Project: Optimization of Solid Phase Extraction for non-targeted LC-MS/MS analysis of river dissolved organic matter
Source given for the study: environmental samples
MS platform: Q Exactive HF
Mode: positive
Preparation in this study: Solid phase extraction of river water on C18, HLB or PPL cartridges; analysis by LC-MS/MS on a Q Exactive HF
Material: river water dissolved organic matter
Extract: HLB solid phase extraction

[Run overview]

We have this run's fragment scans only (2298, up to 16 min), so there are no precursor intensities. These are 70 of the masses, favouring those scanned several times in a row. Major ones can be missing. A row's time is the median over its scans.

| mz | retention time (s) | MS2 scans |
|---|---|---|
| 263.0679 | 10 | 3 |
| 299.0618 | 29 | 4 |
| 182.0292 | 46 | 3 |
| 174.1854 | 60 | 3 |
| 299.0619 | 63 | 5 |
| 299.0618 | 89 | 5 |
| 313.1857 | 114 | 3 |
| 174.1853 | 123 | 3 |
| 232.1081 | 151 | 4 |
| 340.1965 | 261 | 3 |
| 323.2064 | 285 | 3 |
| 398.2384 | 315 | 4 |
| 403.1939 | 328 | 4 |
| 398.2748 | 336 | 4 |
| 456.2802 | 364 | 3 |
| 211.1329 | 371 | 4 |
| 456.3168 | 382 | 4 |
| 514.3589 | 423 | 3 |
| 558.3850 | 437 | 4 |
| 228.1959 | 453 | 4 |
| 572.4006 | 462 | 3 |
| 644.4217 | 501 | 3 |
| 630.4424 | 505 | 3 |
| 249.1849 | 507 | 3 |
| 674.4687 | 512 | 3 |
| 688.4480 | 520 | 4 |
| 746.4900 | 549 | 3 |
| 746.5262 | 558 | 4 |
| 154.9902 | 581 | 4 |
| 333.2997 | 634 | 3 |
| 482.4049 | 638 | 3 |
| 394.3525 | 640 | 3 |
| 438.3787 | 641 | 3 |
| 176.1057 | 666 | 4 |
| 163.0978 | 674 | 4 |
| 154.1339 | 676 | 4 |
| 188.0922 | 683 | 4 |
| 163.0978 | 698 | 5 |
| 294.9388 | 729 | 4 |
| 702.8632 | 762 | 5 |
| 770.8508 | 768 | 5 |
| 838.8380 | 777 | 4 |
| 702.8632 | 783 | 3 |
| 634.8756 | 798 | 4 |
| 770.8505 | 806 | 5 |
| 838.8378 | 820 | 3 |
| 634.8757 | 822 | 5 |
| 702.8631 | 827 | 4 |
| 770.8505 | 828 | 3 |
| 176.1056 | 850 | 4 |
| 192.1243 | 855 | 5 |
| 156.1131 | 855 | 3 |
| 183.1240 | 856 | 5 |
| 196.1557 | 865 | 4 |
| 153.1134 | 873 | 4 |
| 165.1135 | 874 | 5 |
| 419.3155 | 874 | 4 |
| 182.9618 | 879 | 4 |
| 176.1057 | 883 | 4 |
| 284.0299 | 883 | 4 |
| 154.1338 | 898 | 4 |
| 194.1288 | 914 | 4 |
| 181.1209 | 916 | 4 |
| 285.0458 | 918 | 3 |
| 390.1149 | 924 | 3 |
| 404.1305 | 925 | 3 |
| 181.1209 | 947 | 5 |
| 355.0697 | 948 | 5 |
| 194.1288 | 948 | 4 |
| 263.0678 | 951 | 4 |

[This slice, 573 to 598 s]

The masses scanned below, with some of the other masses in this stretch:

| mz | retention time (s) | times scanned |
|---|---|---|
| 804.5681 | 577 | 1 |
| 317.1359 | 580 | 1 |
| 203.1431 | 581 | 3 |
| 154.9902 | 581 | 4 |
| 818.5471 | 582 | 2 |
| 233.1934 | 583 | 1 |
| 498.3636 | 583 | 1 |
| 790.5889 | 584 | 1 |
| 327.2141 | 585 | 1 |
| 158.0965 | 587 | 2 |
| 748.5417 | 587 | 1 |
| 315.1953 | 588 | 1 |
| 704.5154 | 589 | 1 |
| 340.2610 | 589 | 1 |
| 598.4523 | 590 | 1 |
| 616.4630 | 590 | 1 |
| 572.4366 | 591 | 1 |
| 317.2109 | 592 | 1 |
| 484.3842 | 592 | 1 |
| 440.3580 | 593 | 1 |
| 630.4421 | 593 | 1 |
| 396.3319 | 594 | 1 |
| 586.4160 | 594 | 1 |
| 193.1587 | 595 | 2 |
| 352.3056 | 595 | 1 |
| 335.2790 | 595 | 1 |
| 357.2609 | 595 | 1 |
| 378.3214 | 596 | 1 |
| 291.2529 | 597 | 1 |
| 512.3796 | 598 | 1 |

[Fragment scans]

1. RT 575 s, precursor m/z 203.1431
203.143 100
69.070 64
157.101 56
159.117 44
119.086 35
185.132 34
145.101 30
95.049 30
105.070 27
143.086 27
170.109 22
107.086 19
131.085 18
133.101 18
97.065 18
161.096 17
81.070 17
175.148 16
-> Ion formula C14H19O+; adduct and structure open. Estimated probability 1.00.
Peaks: m/z 203.143 C14H19O+ (precursor); m/z 185.132 C14H17+ (loss of H2O); m/z 175.148 C13H19+ (loss of CO); m/z 170.109 C13H14+•; m/z 161.096 C11H13O+ (loss of C3H6); m/z 159.117 C12H15+ (loss of C2H4O); m/z 157.101 C12H13+ (loss of C2H6O); m/z 145.101 C11H13+ (loss of C3H6O); m/z 143.086 C11H11+ (loss of C3H8O); m/z 133.101 C10H13+ (loss of C4H6O); m/z 131.085 C10H11+ (loss of C4H8O); m/z 119.086 C9H11+ (loss of C5H8O); m/z 107.086 C8H11+ (loss of C6H8O); m/z 105.070 C8H9+ (loss of C6H10O); m/z 97.065 C6H9O+; m/z 95.049 C6H7O+; m/z 81.070 C6H9+; m/z 69.070 C5H9+

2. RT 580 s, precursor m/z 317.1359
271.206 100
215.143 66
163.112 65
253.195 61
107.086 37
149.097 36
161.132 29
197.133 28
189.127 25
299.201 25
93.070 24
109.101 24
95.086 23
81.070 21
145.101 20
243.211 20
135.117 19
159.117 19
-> Tentative composition C16H22NaO5+. Estimated probability 0.59.
Peaks: m/z 215.143 C15H19O+; m/z 197.133 C15H17+; m/z 163.112 C11H15O+; m/z 161.132 C12H17+; m/z 159.117 C12H15+; m/z 149.097 C10H13O+; m/z 145.101 C11H13+; m/z 135.117 C10H15+; m/z 109.101 C8H13+; m/z 107.086 C8H11+; m/z 95.086 C7H11+; m/z 93.070 C7H9+; m/z 81.070 C6H9+

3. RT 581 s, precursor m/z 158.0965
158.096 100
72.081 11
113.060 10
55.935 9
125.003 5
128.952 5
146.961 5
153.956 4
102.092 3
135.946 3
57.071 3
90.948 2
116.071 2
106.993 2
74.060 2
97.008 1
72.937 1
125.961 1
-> No annotation.

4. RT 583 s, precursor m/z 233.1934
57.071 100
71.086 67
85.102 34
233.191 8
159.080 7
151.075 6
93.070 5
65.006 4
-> Likely formula C13H28OS ([M+H]+, ion C13H29OS+). Estimated probability 0.96.
Candidates for C13H28OS [M+H]+, with the chance of each: 1-methylsulfinyldodecane, CCCCCCCCCCCCS(C)=O, p=0.47; other, p=0.53
Peaks: m/z 233.191 C13H29OS+ (precursor); m/z 85.102 C6H13+; m/z 71.086 C5H11+; m/z 65.006 CH5OS+; m/z 57.071 C4H9+

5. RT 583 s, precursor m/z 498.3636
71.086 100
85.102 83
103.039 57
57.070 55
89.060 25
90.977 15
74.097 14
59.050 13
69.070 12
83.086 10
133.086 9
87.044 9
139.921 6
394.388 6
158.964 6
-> [M+NH4]+ of C24H48O9; a weak lead is CCCCCCCCCCOCCOCCOCCOCCOCCOCCOCC(=O)O or something close to it. Estimated probability 0.57.
Peaks: m/z 133.086 C6H13O3+; m/z 103.039 C4H7O3+; m/z 89.060 C4H9O2+; m/z 87.044 C4H7O2+; m/z 85.102 C6H13+; m/z 83.086 C6H11+; m/z 71.086 C5H11+; m/z 69.070 C5H9+; m/z 59.050 C3H7O+; m/z 57.070 C4H9+

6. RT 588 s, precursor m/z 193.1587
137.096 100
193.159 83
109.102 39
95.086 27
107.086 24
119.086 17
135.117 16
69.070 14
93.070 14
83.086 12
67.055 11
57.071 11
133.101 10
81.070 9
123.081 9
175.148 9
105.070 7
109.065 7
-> Likely formula C13H20O ([M+H]+, ion C13H21O+). Estimated probability 0.80.
Candidates for C13H20O [M+H]+, with the chance of each: beta-ionone, CC(=O)C=CC1=C(C)CCCC1(C)C, p=0.29; 2-methyl-3-(2,6,6-trimethylcyclohex-2-en-1-yl)prop-2-enal, CC(C=O)=CC1C(C)=CCCC1(C)C, p=0.04; 3a,6-dimethyl-6a-propan-2-yl-3,4-dihydro-1H-pentalen-2-one, CC1=CCC2(C)CC(=O)CC12C(C)C, p=0.04; CC(C)=C1CCC2(C)CC(=O)CC12C, p=0.03; other, p=0.60
Peaks: m/z 193.159 C13H21O+ (precursor); m/z 175.148 C13H19+ (loss of H2O); m/z 137.096 C9H13O+ (loss of C4H8); m/z 135.117 C10H15+ (loss of C3H6O); m/z 133.101 C10H13+ (loss of C3H8O); m/z 123.081 C8H11O+ (loss of C5H10); m/z 119.086 C9H11+ (loss of C4H10O); m/z 109.102 C8H13+ (loss of C5H8O); m/z 109.065 C7H9O+ (loss of C6H12); m/z 107.086 C8H11+ (loss of C5H10O); m/z 105.070 C8H9+ (loss of C5H12O); m/z 95.086 C7H11+ (loss of C6H10O); m/z 93.070 C7H9+; m/z 83.086 C6H11+; m/z 81.070 C6H9+; m/z 69.070 C5H9+; m/z 67.055 C5H7+; m/z 57.071 C4H9+

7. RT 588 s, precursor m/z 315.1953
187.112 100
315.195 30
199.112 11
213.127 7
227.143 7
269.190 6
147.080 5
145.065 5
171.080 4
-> 1,4a-dimethyl-9-oxo-7-propan-2-yl-3,4,10,10a-tetrahydro-2H-phenanthrene-1-carboxylic acid, C20H26O3, [M+H]+, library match (level 2). SMILES CC(C)c1ccc2c(c1)C(=O)CC1C(C)(C(=O)O)CCCC21C. (Prenol lipids).
Peaks: m/z 315.195 C20H27O3+ (precursor); m/z 269.190 C19H25O+ (loss of CH2O2); m/z 227.143 C16H19O+ (loss of C4H8O2); m/z 213.127 C15H17O+; m/z 199.112 C14H15O+; m/z 187.112 C13H15O+; m/z 171.080 C12H11O+; m/z 147.080 C10H11O+; m/z 145.065 C10H9O+

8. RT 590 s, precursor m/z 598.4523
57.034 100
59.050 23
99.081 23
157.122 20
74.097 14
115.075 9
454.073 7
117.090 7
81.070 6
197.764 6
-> Likely formula C30H60O10 ([M+NH4]+, ion C30H64NO10+). Estimated probability 0.94. Likely class: Organooxygen compounds.
Candidates for C30H60O10 [M+NH4]+, with the chance of each: C=CCOCC(C)OCC(C)OCC(C)OCC(C)OCC(C)OCC(C)OCC(C)OCC(C)OCC(C)O (in silico), p=0.18; C=CCOC(C)COC(C)COC(C)COC(C)COC(C)COC(C)COC(C)COC(C)COC(C)CO (in silico), p=0.05; other, p=0.77
Peaks: m/z 157.122 C9H17O2+; m/z 115.075 C6H11O2+; m/z 99.081 C6H11O+; m/z 81.070 C6H9+; m/z 59.050 C3H7O+; m/z 57.034 C3H5O+

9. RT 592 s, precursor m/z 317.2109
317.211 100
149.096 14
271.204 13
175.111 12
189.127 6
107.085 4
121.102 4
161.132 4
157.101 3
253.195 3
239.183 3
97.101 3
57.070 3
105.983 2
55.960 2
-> Likely formula C20H28O3 ([M+H]+, ion C20H29O3+). Estimated probability 0.79.
Peaks: m/z 317.211 C20H29O3+ (precursor); m/z 253.195 C19H25+ (loss of CH2O2 + H2O); m/z 189.127 C13H17O+; m/z 161.132 C12H17+; m/z 157.101 C12H13+; m/z 149.096 C10H13O+; m/z 121.102 C9H13+; m/z 107.085 C8H11+; m/z 97.101 C7H13+; m/z 57.070 C4H9+

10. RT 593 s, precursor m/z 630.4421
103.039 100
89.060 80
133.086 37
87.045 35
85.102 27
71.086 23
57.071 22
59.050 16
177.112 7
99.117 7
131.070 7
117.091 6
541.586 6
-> [M+NH4]+ of C30H60O12; a weak lead is CCCCCCCCCCOCCOCCOCCOCCOCCOCCOCCOCCOCCOCC(=O)O or something close to it. Estimated probability 0.69. Likely class: Carboxylic acids and derivatives.
Peaks: m/z 177.112 C8H17O4+; m/z 133.086 C6H13O3+; m/z 131.070 C6H11O3+; m/z 117.091 C6H13O2+; m/z 103.039 C4H7O3+; m/z 99.117 C7H15+; m/z 89.060 C4H9O2+; m/z 87.045 C4H7O2+; m/z 85.102 C6H13+; m/z 71.086 C5H11+; m/z 59.050 C3H7O+; m/z 57.071 C4H9+

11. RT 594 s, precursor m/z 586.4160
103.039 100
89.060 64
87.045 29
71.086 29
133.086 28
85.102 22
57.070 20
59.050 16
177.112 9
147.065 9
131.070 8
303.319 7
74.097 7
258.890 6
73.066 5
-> [M+NH4]+ of C28H56O11; a weak lead is CCCCCCCCCCOCCOCCOCCOCCOCCOCCOCCOCCOCC(=O)O or something close to it. Estimated probability 0.68. Likely class: Carboxylic acids and derivatives.
Peaks: m/z 177.112 C8H17O4+; m/z 147.065 C6H11O4+; m/z 133.086 C6H13O3+; m/z 131.070 C6H11O3+; m/z 103.039 C4H7O3+; m/z 89.060 C4H9O2+; m/z 87.045 C4H7O2+; m/z 85.102 C6H13+; m/z 73.066 C4H9O+; m/z 71.086 C5H11+; m/z 59.050 C3H7O+; m/z 57.070 C4H9+

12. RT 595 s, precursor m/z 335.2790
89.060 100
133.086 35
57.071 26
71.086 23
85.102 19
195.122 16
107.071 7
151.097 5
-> [M+H]+ of C18H38O5; a weak lead is 2-[2-[2-(2-decoxyethoxy)ethoxy]ethoxy]ethanol, CCCCCCCCCCOCCOCCOCCOCCO or something close to it. Estimated probability 0.70. Likely class: Organooxygen compounds.
Peaks: m/z 195.122 C8H19O5+; m/z 151.097 C6H15O4+; m/z 107.071 C4H11O3+; m/z 85.102 C6H13+; m/z 71.086 C5H11+; m/z 57.071 C4H9+

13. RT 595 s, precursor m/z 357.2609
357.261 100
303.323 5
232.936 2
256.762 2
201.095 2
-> Appears at about the same time as scan 12, and the two masses fit one molecule, C18H38O5, as [M+H]+ there and [M+Na]+ here. That would make the ion C18H38NaO5+.

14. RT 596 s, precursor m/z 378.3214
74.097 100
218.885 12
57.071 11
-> Tentative composition C20H44NO5+. This scan alone may not settle the call. Estimated probability 0.73.
Peaks: m/z 74.097 C4H12N+; m/z 57.071 C4H9+

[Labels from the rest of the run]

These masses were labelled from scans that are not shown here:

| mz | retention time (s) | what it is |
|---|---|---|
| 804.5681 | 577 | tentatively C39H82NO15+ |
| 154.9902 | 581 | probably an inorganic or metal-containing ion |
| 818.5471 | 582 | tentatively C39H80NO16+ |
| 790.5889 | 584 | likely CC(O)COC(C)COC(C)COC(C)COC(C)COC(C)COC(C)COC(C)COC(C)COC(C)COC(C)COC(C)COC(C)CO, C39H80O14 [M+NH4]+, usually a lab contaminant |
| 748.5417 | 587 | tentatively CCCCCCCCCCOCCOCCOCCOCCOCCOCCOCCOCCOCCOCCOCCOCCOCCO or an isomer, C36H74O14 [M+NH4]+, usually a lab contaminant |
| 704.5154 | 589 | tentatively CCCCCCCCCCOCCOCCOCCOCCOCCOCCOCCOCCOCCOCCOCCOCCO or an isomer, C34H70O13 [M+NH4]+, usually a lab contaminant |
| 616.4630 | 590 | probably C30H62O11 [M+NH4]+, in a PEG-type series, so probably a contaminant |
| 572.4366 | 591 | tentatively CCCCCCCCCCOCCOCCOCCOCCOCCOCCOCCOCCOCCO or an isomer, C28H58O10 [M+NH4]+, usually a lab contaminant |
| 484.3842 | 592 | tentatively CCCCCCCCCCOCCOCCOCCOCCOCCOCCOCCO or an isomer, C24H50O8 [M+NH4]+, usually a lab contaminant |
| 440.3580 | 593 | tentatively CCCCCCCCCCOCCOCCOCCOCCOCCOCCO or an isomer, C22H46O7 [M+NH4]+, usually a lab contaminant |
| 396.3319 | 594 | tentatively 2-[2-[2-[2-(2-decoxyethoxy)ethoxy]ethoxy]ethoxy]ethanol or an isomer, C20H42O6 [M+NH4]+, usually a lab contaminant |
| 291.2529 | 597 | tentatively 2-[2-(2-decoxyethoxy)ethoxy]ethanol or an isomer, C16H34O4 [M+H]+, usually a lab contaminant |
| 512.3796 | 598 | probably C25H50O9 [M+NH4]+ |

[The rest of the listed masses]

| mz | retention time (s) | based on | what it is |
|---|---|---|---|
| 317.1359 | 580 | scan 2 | tentatively C16H22NaO5+ |
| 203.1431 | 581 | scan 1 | C14H19O+ |
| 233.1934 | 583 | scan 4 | probably C13H28OS [M+H]+ |
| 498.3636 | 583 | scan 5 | tentatively CCCCCCCCCCOCCOCCOCCOCCOCCOCCOCC(=O)O or an isomer, C24H48O9 [M+NH4]+, usually a lab contaminant |
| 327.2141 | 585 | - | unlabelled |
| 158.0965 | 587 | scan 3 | unlabelled |
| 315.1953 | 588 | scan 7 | putatively 1,4a-dimethyl-9-oxo-7-propan-2-yl-3,4,10,10a-tetrahydro-2H-phenanthrene-1-carboxylic acid, C20H26O3 [M+H]+ |
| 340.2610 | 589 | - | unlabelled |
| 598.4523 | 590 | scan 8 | probably C30H60O10 [M+NH4]+ |
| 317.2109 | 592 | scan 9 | probably C20H28O3 [M+H]+ |
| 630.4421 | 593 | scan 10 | tentatively CCCCCCCCCCOCCOCCOCCOCCOCCOCCOCCOCCOCCOCC(=O)O or an isomer, C30H60O12 [M+NH4]+, usually a lab contaminant |
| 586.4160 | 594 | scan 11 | tentatively CCCCCCCCCCOCCOCCOCCOCCOCCOCCOCCOCCOCC(=O)O or an isomer, C28H56O11 [M+NH4]+, usually a lab contaminant |
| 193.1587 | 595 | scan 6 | probably C13H20O [M+H]+ |
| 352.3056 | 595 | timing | probably [M+NH4]+ of the molecule that gives 335.2790 (C18H38O5), usually a lab contaminant |
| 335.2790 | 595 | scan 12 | tentatively 2-[2-[2-(2-decoxyethoxy)ethoxy]ethoxy]ethanol or an isomer, C18H38O5 [M+H]+, usually a lab contaminant |
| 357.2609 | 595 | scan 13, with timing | probably [M+Na]+ of the molecule that gives 335.2790 (C18H38O5), usually a lab contaminant |
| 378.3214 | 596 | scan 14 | tentatively C20H44NO5+ |

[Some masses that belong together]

- At 595 s, 3 masses probably come from one molecule, tentatively 2-[2-[2-(2-decoxyethoxy)ethoxy]ethoxy]ethanol or an isomer (C18H38O5), usually a lab contaminant: 335.2790 [M+H]+, 357.2609 [M+Na]+ and 352.3056 [M+NH4]+.